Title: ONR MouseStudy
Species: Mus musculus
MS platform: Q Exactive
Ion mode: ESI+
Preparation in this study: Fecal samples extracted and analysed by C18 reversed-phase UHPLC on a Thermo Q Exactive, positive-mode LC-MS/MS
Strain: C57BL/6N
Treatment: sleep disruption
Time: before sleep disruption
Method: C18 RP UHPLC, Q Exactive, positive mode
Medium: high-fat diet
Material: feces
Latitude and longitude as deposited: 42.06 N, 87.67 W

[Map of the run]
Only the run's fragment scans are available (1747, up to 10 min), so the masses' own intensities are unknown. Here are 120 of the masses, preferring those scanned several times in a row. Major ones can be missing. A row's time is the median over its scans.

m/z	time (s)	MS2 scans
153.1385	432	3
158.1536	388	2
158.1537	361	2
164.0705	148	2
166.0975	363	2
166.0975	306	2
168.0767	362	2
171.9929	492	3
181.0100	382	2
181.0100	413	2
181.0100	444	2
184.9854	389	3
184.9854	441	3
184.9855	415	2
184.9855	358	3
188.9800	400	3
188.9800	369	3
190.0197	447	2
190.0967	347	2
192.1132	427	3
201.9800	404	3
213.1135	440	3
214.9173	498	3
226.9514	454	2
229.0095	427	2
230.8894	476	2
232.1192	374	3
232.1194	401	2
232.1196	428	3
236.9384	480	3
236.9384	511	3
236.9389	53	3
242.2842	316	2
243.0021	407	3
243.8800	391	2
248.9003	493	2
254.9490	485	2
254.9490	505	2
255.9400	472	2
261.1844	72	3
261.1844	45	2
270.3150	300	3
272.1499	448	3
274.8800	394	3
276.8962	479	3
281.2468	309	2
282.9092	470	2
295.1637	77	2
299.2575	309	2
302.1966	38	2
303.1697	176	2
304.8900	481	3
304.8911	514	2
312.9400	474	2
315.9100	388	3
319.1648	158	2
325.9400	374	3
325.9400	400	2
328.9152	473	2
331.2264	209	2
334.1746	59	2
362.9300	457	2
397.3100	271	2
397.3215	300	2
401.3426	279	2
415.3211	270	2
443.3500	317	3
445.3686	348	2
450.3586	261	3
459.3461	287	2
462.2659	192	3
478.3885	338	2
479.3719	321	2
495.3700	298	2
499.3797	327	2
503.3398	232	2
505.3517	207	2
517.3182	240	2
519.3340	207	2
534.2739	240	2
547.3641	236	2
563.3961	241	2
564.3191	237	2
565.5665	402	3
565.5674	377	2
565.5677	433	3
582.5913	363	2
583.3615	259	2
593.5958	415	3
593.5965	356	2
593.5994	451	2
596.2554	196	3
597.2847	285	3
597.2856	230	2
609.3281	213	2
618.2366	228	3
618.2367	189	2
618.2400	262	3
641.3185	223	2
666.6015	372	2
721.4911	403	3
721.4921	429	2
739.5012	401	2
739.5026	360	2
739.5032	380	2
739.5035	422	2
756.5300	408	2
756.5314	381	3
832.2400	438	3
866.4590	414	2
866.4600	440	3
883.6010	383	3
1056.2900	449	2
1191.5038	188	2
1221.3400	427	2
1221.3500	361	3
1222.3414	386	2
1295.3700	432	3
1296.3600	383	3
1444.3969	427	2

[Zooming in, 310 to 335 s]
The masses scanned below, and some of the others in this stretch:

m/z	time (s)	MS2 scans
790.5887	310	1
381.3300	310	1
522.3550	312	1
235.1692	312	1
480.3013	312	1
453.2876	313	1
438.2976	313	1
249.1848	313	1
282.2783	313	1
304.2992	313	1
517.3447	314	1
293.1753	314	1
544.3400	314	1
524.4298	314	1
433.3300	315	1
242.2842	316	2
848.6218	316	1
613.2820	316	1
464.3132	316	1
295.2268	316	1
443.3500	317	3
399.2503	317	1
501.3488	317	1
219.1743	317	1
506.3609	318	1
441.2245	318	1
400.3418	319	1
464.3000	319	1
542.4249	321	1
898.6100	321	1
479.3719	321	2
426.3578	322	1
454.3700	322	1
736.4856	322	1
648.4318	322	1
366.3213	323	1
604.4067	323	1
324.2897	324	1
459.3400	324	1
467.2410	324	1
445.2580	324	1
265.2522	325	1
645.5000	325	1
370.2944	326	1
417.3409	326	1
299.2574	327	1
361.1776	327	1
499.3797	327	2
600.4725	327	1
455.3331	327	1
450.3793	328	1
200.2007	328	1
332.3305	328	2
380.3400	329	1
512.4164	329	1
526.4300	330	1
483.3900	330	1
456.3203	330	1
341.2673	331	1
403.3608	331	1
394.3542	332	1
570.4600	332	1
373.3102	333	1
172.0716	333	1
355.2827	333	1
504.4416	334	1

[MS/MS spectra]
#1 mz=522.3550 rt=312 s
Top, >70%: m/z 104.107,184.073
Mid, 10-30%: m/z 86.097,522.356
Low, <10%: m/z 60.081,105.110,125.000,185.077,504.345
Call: Lipid: LPC 18:1 (C26H52NO7P, [M+H]+).
Annotated peaks: m/z 60.081 C3H10N+; m/z 86.097 C5H12N+; m/z 104.107 C5H14NO+; m/z 125.000 C2H6O4P+; m/z 184.073 C5H15NO4P+; m/z 504.345 C26H51NO6P+ loss of H2O; m/z 522.356 precursor

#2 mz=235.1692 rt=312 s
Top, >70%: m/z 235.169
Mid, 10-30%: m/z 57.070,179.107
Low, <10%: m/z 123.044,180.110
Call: [M+H]+ of C15H22O2, probably 3,5-Ditert-butyl-4-hydroxybenzaldehyde, CC(C)(C)c1cc(C=O)cc(C(C)(C)C)c1O. (p = 0.88).
Ranked candidates for C15H22O2 [M+H]+: 3,5-Ditert-butyl-4-hydroxybenzaldehyde, CC(C)(C)c1cc(C=O)cc(C(C)(C)C)c1O 0.88; 3,5-Di-tert-butylsalicylaldehyde, CC(C)(C)c1cc(C=O)c(O)c(C(C)(C)C)c1 0.06; something else 0.06
Annotated peaks: m/z 57.070 C4H9+; m/z 123.044 C7H7O2+; m/z 179.107 C11H15O2+ loss of C4H8; m/z 235.169 precursor

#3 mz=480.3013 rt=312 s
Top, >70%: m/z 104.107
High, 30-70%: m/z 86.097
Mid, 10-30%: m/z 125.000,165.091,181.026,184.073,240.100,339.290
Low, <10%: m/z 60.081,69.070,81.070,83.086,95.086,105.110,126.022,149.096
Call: Fragments with one fitting formula: 104.107 C5H14NO+, 95.086 C7H11+, 86.097 C5H12N+, 81.070 C6H9+, 69.070 C5H9+, 60.081 C3H10N+. Often a marker: 104.107 (choline); isomers are possible.

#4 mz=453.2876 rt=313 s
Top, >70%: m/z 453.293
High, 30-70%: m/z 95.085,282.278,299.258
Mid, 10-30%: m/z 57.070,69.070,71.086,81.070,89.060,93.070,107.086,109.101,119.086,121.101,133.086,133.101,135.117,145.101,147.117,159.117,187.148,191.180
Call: Fragments with one fitting formula: 159.117 C12H15+, 147.117 C11H15+, 145.101 C11H13+, 135.117 C10H15+, 133.101 C10H13+, 121.101 C9H13+, 119.086 C9H11+, 109.101 C8H13+, 107.086 C8H11+, 95.085 C7H11+, 93.070 C7H9+, 89.060 C4H9O2+, 81.070 C6H9+, 71.086 C5H11+, 69.070 C5H9+, 57.070 C4H9+. Often a marker: 89.060 (polyethylene glycol unit); isomers are possible.

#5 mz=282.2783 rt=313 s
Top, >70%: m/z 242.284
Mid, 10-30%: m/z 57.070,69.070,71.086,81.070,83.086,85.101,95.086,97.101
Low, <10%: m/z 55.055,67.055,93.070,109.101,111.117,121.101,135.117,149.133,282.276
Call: Best ion formula, uncertain: C18H36NO+. (p = 0.81).
Annotated peaks: m/z 55.055 C4H7+; m/z 57.070 C4H9+; m/z 67.055 C5H7+; m/z 69.070 C5H9+; m/z 71.086 C5H11+; m/z 81.070 C6H9+; m/z 83.086 C6H11+; m/z 85.101 C6H13+; m/z 93.070 C7H9+; m/z 95.086 C7H11+; m/z 97.101 C7H13+; m/z 109.101 C8H13+; m/z 111.117 C8H15+; m/z 121.101 C9H13+; m/z 135.117 C10H15+; m/z 149.133 C11H17+; m/z 282.276 precursor

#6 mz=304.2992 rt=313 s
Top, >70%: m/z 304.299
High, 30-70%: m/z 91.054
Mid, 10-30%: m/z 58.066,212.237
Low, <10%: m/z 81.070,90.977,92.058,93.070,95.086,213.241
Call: Likely Benzododecinium, CCCCCCCCCCCC[N+](C)(C)Cc1ccccc1 or a close isomer (C21H38N, [M]+). (p = 0.79). Class: Benzene and substituted derivatives.
Annotated peaks: m/z 58.066 C3H8N+; m/z 81.070 C6H9+; m/z 91.054 C7H7+; m/z 93.070 C7H9+; m/z 95.086 C7H11+; m/z 212.237 C14H30N+ loss of C7H8; m/z 304.299 precursor

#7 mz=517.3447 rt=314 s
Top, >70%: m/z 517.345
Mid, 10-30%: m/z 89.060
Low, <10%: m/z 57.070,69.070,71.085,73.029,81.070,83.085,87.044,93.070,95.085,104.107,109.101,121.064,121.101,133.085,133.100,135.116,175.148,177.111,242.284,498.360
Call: Fragments with one fitting formula: 135.116 C10H15+, 121.101 C9H13+, 109.101 C8H13+, 104.107 C5H14NO+, 95.085 C7H11+, 93.070 C7H9+, 89.060 C4H9O2+, 87.044 C4H7O2+, 83.085 C6H11+, 81.070 C6H9+, 73.029 C3H5O2+, 71.085 C5H11+, 69.070 C5H9+, 57.070 C4H9+. Often a marker: 89.060 (polyethylene glycol unit); isomers are possible.

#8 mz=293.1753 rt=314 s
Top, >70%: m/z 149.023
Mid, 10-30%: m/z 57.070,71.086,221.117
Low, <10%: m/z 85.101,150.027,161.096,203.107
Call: C17H25O4+; most likely C17H24O4 as [M+H]+. No structure assigned. (p = 0.99). Class: Benzene and substituted derivatives.
Ranked candidates for C17H24O4 [M+H]+: monoisononyl phthalate, CC(C)CCCCCCOC(=O)c1ccccc1C(=O)O 0.11; 2-nonoxycarbonylbenzoic acid, CCCCCCCCCOC(=O)c1ccccc1C(=O)O 0.09; something else 0.80
Annotated peaks: m/z 57.070 C4H9+; m/z 71.086 C5H11+; m/z 85.101 C6H13+; m/z 149.023 C8H5O3+; m/z 161.096 C11H13O+; m/z 203.107 C13H15O2+ loss of C4H10O2; m/z 221.117 C13H17O3+ loss of C4H8O

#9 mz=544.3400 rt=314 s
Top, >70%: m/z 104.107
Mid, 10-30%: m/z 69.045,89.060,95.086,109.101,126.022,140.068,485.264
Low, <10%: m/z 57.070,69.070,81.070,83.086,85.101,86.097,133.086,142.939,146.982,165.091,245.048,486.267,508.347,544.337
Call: Appears at about the same time as scan 1, and together they fit one molecule, C26H52NO7P, as [M+H]+ there and [M+Na]+ here. The ion is then C26H52NNaO7P+.
Annotated peaks: m/z 57.070 C4H9+; m/z 69.070 C5H9+; m/z 81.070 C6H9+; m/z 83.086 C6H11+; m/z 85.101 C6H13+; m/z 86.097 C5H12N+; m/z 95.086 C7H11+; m/z 104.107 C5H14NO+; m/z 109.101 C8H13+; m/z 140.068 C5H11NNaO2+; m/z 146.982 C2H5NaO4P+; m/z 165.091 C10H13O2+; m/z 485.264 C23H43NaO7P+ loss of C3H9N; m/z 544.337 precursor

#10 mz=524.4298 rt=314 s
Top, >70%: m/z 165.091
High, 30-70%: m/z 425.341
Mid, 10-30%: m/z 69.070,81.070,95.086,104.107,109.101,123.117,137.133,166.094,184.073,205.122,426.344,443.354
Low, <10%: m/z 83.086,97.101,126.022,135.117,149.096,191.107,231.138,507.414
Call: C31H58NO5+; most likely C31H54O5 as [M+NH4]+. No structure assigned. (p = 0.80).
Annotated peaks: m/z 69.070 C5H9+; m/z 81.070 C6H9+; m/z 83.086 C6H11+; m/z 95.086 C7H11+; m/z 97.101 C7H13+; m/z 109.101 C8H13+; m/z 123.117 C9H15+; m/z 135.117 C10H15+; m/z 137.133 C10H17+; m/z 149.096 C10H13O+; m/z 165.091 C10H13O2+; m/z 191.107 C12H15O2+; m/z 205.122 C13H17O2+; m/z 231.138 C15H19O2+; m/z 425.341 C29H45O2+; m/z 443.354 C29H47O3+

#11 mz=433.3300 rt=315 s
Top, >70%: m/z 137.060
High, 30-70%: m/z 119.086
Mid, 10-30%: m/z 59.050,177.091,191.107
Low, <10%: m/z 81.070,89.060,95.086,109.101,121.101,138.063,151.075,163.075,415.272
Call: The ion is C27H45O4+. This scan alone may not settle the call. (p = 0.91).
Annotated peaks: m/z 59.050 C3H7O+; m/z 81.070 C6H9+; m/z 95.086 C7H11+; m/z 109.101 C8H13+; m/z 119.086 C9H11+; m/z 121.101 C9H13+; m/z 137.060 C8H9O2+; m/z 151.075 C9H11O2+; m/z 163.075 C10H11O2+; m/z 177.091 C11H13O2+; m/z 191.107 C12H15O2+

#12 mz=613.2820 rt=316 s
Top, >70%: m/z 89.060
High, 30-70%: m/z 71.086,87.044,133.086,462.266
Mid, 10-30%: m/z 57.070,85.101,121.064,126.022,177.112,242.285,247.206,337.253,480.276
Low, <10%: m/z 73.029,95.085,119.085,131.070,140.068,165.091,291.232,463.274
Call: C26H49N2O10S2+; most likely C26H45NO10S2 as [M+NH4]+. No structure assigned. (p = 0.89). Class: Steroids and steroid derivatives.
Ranked candidates for C26H45NO10S2 [M+NH4]+: 3-Sulfocholyltaurine, CC(CCC(=O)NCCS(=O)(=O)O)C1CCC2C3C(O)CC4CC(OS(=O)(=O)O)CCC4(C)C3CC(O)C12C 0.10; something else 0.90
Annotated peaks: m/z 57.070 C4H9+; m/z 71.086 C5H11+; m/z 73.029 C3H5O2+; m/z 85.101 C6H13+; m/z 87.044 C4H7O2+; m/z 89.060 C4H9O2+; m/z 95.085 C7H11+; m/z 119.085 C9H11+; m/z 121.064 C8H9O+; m/z 126.022 C2H8NO3S+; m/z 131.070 C6H11O3+; m/z 133.086 C6H13O3+; m/z 165.091 C10H13O2+; m/z 177.112 C8H17O4+; m/z 242.285 C16H36N+; m/z 247.206 C17H27O+; m/z 291.232 C19H31O2+; m/z 463.274 C23H43O7S+

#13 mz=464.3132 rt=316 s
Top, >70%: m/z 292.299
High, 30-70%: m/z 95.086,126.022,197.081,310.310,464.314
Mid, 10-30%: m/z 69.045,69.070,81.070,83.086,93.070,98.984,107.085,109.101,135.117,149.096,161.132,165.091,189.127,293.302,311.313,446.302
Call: C23H47NO6P+; most likely C23H46NO6P as [M+H]+. No structure assigned. This scan alone may not settle the call. (p = 0.74).
Annotated peaks: m/z 69.070 C5H9+; m/z 81.070 C6H9+; m/z 83.086 C6H11+; m/z 93.070 C7H9+; m/z 95.086 C7H11+; m/z 98.984 H4O4P+; m/z 107.085 C8H11+; m/z 109.101 C8H13+; m/z 135.117 C10H15+; m/z 149.096 C10H13O+; m/z 161.132 C12H17+; m/z 165.091 C10H13O2+; m/z 189.127 C13H17O+; m/z 292.299 C20H38N+; m/z 310.310 C20H40NO+; m/z 446.302 C23H45NO5P+ loss of H2O; m/z 464.314 precursor

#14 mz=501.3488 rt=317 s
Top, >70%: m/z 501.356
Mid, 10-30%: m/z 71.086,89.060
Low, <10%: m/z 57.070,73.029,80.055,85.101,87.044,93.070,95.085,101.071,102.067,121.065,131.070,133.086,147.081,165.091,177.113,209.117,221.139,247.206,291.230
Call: Fragments with one fitting formula: 101.071 C4H9N2O+, 95.085 C7H11+, 93.070 C7H9+, 89.060 C4H9O2+, 87.044 C4H7O2+, 85.101 C6H13+, 73.029 C3H5O2+, 71.086 C5H11+, 57.070 C4H9+. Often a marker: 89.060 (polyethylene glycol unit); isomers are possible.

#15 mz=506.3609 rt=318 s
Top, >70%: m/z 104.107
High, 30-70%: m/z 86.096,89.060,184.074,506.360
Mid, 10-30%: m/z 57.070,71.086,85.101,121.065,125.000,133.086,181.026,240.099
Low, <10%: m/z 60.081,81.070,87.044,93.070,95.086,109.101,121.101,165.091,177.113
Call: Likely the lipid LPC O-18:2 (C26H52NO6P, [M+H]+). (p = 0.74).
Annotated peaks: m/z 57.070 C4H9+; m/z 60.081 C3H10N+; m/z 71.086 C5H11+; m/z 81.070 C6H9+; m/z 85.101 C6H13+; m/z 86.096 C5H12N+; m/z 87.044 C4H7O2+; m/z 93.070 C7H9+; m/z 95.086 C7H11+; m/z 104.107 C5H14NO+; m/z 109.101 C8H13+; m/z 121.065 C8H9O+; m/z 121.101 C9H13+; m/z 125.000 C2H6O4P+; m/z 165.091 C10H13O2+; m/z 181.026 C5H10O5P+; m/z 184.074 C5H15NO4P+; m/z 240.099 C8H19NO5P+; m/z 506.360 precursor

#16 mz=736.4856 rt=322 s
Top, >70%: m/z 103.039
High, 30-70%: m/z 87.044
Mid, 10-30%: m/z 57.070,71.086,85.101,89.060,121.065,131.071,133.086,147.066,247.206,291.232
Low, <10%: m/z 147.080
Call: C37H70NO13+; most likely C37H66O13 as [M+NH4]+. No structure assigned. (p = 0.99). Class: Phenol ethers.
Ranked candidates for C37H66O13 [M+NH4]+: CCCCCCCCCc1ccc(OCCOCCOCCOCCOCCOCCOCCOCCOCCOCCOCC(=O)O)cc1 0.45; CCC(C)CCC(CC)c1ccc(OCCOCCOCCOCCOCCOCCOCCOCCOCCOCCOCC(=O)O)cc1 0.07; something else 0.48
Annotated peaks: m/z 57.070 C4H9+; m/z 71.086 C5H11+; m/z 85.101 C6H13+; m/z 87.044 C4H7O2+; m/z 89.060 C4H9O2+; m/z 103.039 C4H7O3+; m/z 121.065 C8H9O+; m/z 131.071 C6H11O3+; m/z 133.086 C6H13O3+; m/z 147.066 C6H11O4+; m/z 147.080 C10H11O+; m/z 247.206 C17H27O+; m/z 291.232 C19H31O2+

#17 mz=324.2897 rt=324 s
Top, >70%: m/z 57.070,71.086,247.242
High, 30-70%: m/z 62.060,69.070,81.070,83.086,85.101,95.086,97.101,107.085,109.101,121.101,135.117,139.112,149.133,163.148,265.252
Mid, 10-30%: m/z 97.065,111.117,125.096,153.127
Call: NAE 18:2, C20H37NO2, [M+H]+; N-acylethanolamine by its class-specific fragments.
Annotated peaks: m/z 57.070 C4H9+; m/z 62.060 C2H8NO+; m/z 69.070 C5H9+; m/z 71.086 C5H11+; m/z 81.070 C6H9+; m/z 83.086 C6H11+; m/z 85.101 C6H13+; m/z 95.086 C7H11+; m/z 97.065 C6H9O+; m/z 97.101 C7H13+; m/z 107.085 C8H11+; m/z 109.101 C8H13+; m/z 111.117 C8H15+; m/z 121.101 C9H13+; m/z 125.096 C8H13O+; m/z 135.117 C10H15+; m/z 139.112 C9H15O+; m/z 149.133 C11H17+; m/z 153.127 C10H17O+; m/z 163.148 C12H19+; m/z 247.242 C18H31+ loss of C2H7NO2; m/z 265.252 C18H33O+ loss of C2H5NO

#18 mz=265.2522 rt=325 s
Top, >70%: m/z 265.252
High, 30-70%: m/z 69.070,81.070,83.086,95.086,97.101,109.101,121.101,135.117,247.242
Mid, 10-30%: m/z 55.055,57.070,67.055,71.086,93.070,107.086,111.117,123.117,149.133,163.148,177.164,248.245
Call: The ion is C18H33O+. (p = 1.00). Class: Fatty Acyls.
Annotated peaks: m/z 55.055 C4H7+; m/z 57.070 C4H9+; m/z 67.055 C5H7+; m/z 69.070 C5H9+; m/z 71.086 C5H11+; m/z 81.070 C6H9+; m/z 83.086 C6H11+; m/z 93.070 C7H9+; m/z 95.086 C7H11+; m/z 97.101 C7H13+; m/z 107.086 C8H11+; m/z 109.101 C8H13+; m/z 111.117 C8H15+; m/z 121.101 C9H13+; m/z 123.117 C9H15+; m/z 135.117 C10H15+; m/z 149.133 C11H17+; m/z 163.148 C12H19+; m/z 177.164 C13H21+ loss of C5H12O; m/z 247.242 C18H31+ loss of H2O; m/z 265.252 precursor

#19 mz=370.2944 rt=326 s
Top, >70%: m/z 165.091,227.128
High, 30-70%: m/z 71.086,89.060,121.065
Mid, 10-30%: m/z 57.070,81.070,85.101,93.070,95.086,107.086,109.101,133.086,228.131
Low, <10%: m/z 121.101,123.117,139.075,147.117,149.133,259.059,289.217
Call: C21H40NO4+; most likely C21H36O4 as [M+NH4]+. No structure assigned. (p = 0.94). Class: Phenol ethers.
Annotated peaks: m/z 57.070 C4H9+; m/z 71.086 C5H11+; m/z 81.070 C6H9+; m/z 85.101 C6H13+; m/z 93.070 C7H9+; m/z 95.086 C7H11+; m/z 107.086 C8H11+; m/z 109.101 C8H13+; m/z 121.065 C8H9O+; m/z 121.101 C9H13+; m/z 123.117 C9H15+; m/z 139.075 C8H11O2+; m/z 147.117 C11H15+; m/z 149.133 C11H17+; m/z 165.091 C10H13O2+; m/z 227.128 C12H19O4+; m/z 289.217 C19H29O2+

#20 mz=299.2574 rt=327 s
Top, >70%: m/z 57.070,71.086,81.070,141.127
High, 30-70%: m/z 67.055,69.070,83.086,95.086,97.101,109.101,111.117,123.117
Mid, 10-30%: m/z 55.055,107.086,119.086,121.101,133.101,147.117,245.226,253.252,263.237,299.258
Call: The ion is C18H35O3+. (p = 1.00). Class: Fatty Acyls.
Annotated peaks: m/z 55.055 C4H7+; m/z 57.070 C4H9+; m/z 67.055 C5H7+; m/z 69.070 C5H9+; m/z 71.086 C5H11+; m/z 81.070 C6H9+; m/z 83.086 C6H11+; m/z 95.086 C7H11+; m/z 97.101 C7H13+; m/z 107.086 C8H11+; m/z 109.101 C8H13+; m/z 111.117 C8H15+; m/z 119.086 C9H11+; m/z 121.101 C9H13+; m/z 123.117 C9H15+; m/z 133.101 C10H13+; m/z 141.127 C9H17O+; m/z 147.117 C11H15+; m/z 245.226 C18H29+ loss of 3 H2O; m/z 253.252 C17H33O+ loss of CH2O2; m/z 263.237 C18H31O+ loss of 2 H2O; m/z 299.258 precursor

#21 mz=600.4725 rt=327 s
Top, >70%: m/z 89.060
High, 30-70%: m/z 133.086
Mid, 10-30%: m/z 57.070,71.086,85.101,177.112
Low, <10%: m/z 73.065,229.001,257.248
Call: [M+NH4]+ of C30H62O10: Polidocanol, CCCCCCCCCCCCOCCOCCOCCOCCOCCOCCOCCOCCOCCO, or an isomer much like it. (p = 0.94).
Annotated peaks: m/z 57.070 C4H9+; m/z 71.086 C5H11+; m/z 73.065 C4H9O+; m/z 85.101 C6H13+; m/z 89.060 C4H9O2+; m/z 133.086 C6H13O3+; m/z 177.112 C8H17O4+; m/z 257.248 C16H33O2+

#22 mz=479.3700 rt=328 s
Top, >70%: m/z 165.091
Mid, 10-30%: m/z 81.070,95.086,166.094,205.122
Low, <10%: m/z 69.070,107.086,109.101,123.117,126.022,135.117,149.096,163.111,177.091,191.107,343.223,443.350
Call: C29H51O5+; most likely C29H50O5 as [M+H]+. No structure assigned. (p = 0.96). Class: Prenol lipids.
Annotated peaks: m/z 69.070 C5H9+; m/z 81.070 C6H9+; m/z 95.086 C7H11+; m/z 107.086 C8H11+; m/z 109.101 C8H13+; m/z 123.117 C9H15+; m/z 135.117 C10H15+; m/z 149.096 C10H13O+; m/z 163.111 C11H15O+; m/z 165.091 C10H13O2+; m/z 177.091 C11H13O2+; m/z 191.107 C12H15O2+; m/z 205.122 C13H17O2+; m/z 443.350 C29H47O3+ loss of 2 H2O

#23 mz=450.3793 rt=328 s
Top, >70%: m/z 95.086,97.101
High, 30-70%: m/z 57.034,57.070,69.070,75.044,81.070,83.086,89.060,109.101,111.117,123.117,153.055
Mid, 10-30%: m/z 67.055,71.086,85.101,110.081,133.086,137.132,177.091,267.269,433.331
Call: C24H52NO6+; most likely C24H48O6 as [M+NH4]+. No structure assigned. (p = 0.94).
Annotated peaks: m/z 57.034 C3H5O+; m/z 57.070 C4H9+; m/z 67.055 C5H7+; m/z 69.070 C5H9+; m/z 71.086 C5H11+; m/z 75.044 C3H7O2+; m/z 81.070 C6H9+; m/z 83.086 C6H11+; m/z 85.101 C6H13+; m/z 95.086 C7H11+; m/z 97.101 C7H13+; m/z 109.101 C8H13+; m/z 111.117 C8H15+; m/z 123.117 C9H15+; m/z 137.132 C10H17+; m/z 153.055 C8H9O3+; m/z 177.091 C11H13O2+

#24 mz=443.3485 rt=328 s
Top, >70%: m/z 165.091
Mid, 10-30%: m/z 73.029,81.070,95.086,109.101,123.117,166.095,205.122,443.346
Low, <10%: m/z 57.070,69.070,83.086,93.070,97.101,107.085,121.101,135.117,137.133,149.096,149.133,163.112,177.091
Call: Elutes with scan 22, and the two masses fit one molecule, C29H50O5, as [M+H]+ there and [M+H-2H2O]+ here. The ion is then C29H47O3+.
Annotated peaks: m/z 57.070 C4H9+; m/z 69.070 C5H9+; m/z 73.029 C3H5O2+; m/z 81.070 C6H9+; m/z 83.086 C6H11+; m/z 93.070 C7H9+; m/z 95.086 C7H11+; m/z 97.101 C7H13+; m/z 107.085 C8H11+; m/z 109.101 C8H13+; m/z 121.101 C9H13+; m/z 123.117 C9H15+; m/z 135.117 C10H15+; m/z 137.133 C10H17+; m/z 149.096 C10H13O+; m/z 149.133 C11H17+; m/z 163.112 C11H15O+; m/z 165.091 C10H13O2+; m/z 177.091 C11H13O2+; m/z 205.122 C13H17O2+

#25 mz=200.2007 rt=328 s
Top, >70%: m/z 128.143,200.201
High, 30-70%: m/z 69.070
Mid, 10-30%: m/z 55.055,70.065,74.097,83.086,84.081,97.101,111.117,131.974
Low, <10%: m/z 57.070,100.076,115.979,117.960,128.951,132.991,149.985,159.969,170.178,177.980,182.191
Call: C12H26NO+; most likely C12H25NO as [M+H]+. No structure assigned. (p = 0.95).
Annotated peaks: m/z 55.055 C4H7+; m/z 57.070 C4H9+; m/z 69.070 C5H9+; m/z 70.065 C4H8N+; m/z 74.097 C4H12N+; m/z 83.086 C6H11+; m/z 84.081 C5H10N+; m/z 97.101 C7H13+; m/z 100.076 C5H10NO+; m/z 111.117 C8H15+ loss of C4H11NO; m/z 128.143 C8H18N+ loss of C4H8O; m/z 182.191 C12H24N+ loss of H2O; m/z 200.201 precursor

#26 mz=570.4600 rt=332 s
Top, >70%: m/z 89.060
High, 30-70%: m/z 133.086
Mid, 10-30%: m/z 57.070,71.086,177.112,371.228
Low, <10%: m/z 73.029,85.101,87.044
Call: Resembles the [M+NH4]+ spectrum of Polidocanol (CCCCCCCCCCCCOCCOCCOCCOCCOCCOCCOCCOCCOCCO, m/z 600.4681); the precursor differs by -CH2O. Ion C29H64NO9+, neutral C29H60O9. The formula is firmer than the structure.
Annotated peaks: m/z 57.070 C4H9+; m/z 71.086 C5H11+; m/z 85.101 C6H13+; m/z 87.044 C4H7O2+; m/z 89.060 C4H9O2+; m/z 133.086 C6H13O3+; m/z 177.112 C8H17O4+

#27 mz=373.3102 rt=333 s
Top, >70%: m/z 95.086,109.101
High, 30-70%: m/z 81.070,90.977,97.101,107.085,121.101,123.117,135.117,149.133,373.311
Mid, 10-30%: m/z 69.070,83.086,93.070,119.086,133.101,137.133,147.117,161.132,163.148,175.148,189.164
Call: The ion is C25H41O2+. (p = 1.00).
Annotated peaks: m/z 69.070 C5H9+; m/z 81.070 C6H9+; m/z 83.086 C6H11+; m/z 93.070 C7H9+; m/z 95.086 C7H11+; m/z 97.101 C7H13+; m/z 107.085 C8H11+; m/z 109.101 C8H13+; m/z 119.086 C9H11+; m/z 121.101 C9H13+; m/z 123.117 C9H15+; m/z 133.101 C10H13+; m/z 135.117 C10H15+; m/z 137.133 C10H17+; m/z 147.117 C11H15+; m/z 149.133 C11H17+; m/z 161.132 C12H17+; m/z 163.148 C12H19+; m/z 175.148 C13H19+; m/z 189.164 C14H21+; m/z 373.311 precursor

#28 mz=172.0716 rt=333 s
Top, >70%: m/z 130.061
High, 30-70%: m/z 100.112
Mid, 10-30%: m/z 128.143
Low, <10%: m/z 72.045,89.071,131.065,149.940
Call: C6H10N3O3+; most likely C6H9N3O3 as [M+H]+. No structure assigned. (p = 0.92).
Ranked candidates for C6H9N3O3 [M+H]+: 1-[2-(nitromethylidene)imidazolidin-1-yl]ethanone, CC(=O)N1CCNC1=C[N+](=O)[O-] 0.11; something else 0.89
Annotated peaks: m/z 72.045 C3H6NO+; m/z 89.071 C3H9N2O+ loss of C3HNO2; m/z 130.061 C4H8N3O2+ loss of C2H2O

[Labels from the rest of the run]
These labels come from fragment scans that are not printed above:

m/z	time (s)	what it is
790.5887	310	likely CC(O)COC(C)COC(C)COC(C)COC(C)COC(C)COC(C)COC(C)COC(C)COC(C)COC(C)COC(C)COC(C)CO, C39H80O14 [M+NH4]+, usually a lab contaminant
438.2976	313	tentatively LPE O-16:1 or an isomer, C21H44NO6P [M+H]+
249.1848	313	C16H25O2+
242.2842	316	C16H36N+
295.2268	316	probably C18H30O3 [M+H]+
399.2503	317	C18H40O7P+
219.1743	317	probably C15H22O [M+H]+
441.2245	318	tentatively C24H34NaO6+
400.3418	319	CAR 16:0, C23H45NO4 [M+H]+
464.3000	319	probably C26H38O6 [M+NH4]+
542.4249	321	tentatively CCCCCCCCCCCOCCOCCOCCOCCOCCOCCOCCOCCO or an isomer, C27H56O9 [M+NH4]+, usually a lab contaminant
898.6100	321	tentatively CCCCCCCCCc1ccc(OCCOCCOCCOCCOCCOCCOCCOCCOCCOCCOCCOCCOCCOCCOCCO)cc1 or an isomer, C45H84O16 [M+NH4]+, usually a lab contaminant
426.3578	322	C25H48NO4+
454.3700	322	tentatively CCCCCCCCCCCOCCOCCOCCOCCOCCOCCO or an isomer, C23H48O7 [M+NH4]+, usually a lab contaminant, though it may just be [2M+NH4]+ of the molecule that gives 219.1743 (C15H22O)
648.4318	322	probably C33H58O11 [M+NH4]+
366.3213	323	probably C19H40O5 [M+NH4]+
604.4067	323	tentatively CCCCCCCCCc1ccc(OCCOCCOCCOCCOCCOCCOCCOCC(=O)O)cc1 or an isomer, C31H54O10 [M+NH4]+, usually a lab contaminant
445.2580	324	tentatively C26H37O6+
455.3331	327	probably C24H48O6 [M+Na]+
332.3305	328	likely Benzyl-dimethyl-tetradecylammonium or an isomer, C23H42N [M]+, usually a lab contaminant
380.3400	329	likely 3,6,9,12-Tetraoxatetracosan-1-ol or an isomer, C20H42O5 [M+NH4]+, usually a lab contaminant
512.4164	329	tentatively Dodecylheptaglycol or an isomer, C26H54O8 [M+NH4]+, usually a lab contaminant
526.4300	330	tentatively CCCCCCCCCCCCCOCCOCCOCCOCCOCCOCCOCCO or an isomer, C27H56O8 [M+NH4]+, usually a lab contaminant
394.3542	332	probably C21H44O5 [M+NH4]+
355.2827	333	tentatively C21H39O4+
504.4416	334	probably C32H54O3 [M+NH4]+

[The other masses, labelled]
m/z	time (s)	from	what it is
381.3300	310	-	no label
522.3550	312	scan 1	LPC 18:1, C26H52NO7P [M+H]+
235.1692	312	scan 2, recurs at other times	likely 3,5-Ditert-butyl-4-hydroxybenzaldehyde, C15H22O2 [M+H]+, usually a lab contaminant (perhaps background, or a peak's tail)
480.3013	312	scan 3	no label
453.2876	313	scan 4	no label
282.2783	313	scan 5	tentatively C18H36NO+
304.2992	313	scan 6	likely Benzododecinium or an isomer, C21H38N [M]+, usually a lab contaminant
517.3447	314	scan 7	no label
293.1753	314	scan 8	probably C17H24O4 [M+H]+
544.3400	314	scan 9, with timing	probably [M+Na]+ of the molecule that gives 522.3550 (LPC 18:1)
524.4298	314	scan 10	probably C31H54O5 [M+NH4]+
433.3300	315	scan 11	probably C27H45O4+
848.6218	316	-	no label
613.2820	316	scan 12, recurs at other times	probably C26H45NO10S2 [M+NH4]+ (perhaps background, or a peak's tail)
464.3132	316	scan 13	probably C23H46NO6P [M+H]+
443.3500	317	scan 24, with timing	probably [M+H-2H2O]+ of the molecule that gives 479.3719 (C29H50O5)
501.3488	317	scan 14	no label
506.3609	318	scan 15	likely LPC O-18:2, C26H52NO6P [M+H]+
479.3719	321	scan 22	probably C29H50O5 [M+H]+
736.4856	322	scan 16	probably C37H66O13 [M+NH4]+
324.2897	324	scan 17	NAE 18:2, C20H37NO2 [M+H]+
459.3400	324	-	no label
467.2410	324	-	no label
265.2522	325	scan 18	C18H33O+
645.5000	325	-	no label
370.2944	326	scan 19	probably C21H36O4 [M+NH4]+
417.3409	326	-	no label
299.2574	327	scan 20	C18H35O3+
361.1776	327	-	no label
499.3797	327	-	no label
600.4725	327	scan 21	Polidocanol or an isomer, C30H62O10 [M+NH4]+, usually a lab contaminant
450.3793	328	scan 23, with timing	probably [M+NH4]+ of the molecule that gives 455.3331 (C24H48O6)
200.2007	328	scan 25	probably C12H25NO [M+H]+
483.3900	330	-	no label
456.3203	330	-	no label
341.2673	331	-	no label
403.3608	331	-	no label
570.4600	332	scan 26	probably C29H60O9 [M+NH4]+
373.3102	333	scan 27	C25H41O2+
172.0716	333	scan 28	probably C6H9N3O3 [M+H]+

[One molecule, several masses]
- At 312 s, 2 masses probably come from one molecule, LPC 18:1 (C26H52NO7P): 522.3550 [M+H]+ and 544.3400 [M+Na]+.
- At 321 s, 2 masses probably come from one molecule, C29H50O5: 479.3719 [M+H]+ and 443.3500 [M+H-2H2O]+.
- At 327 s, 2 masses probably come from one molecule, C24H48O6: 455.3331 [M+Na]+ and 450.3793 [M+NH4]+.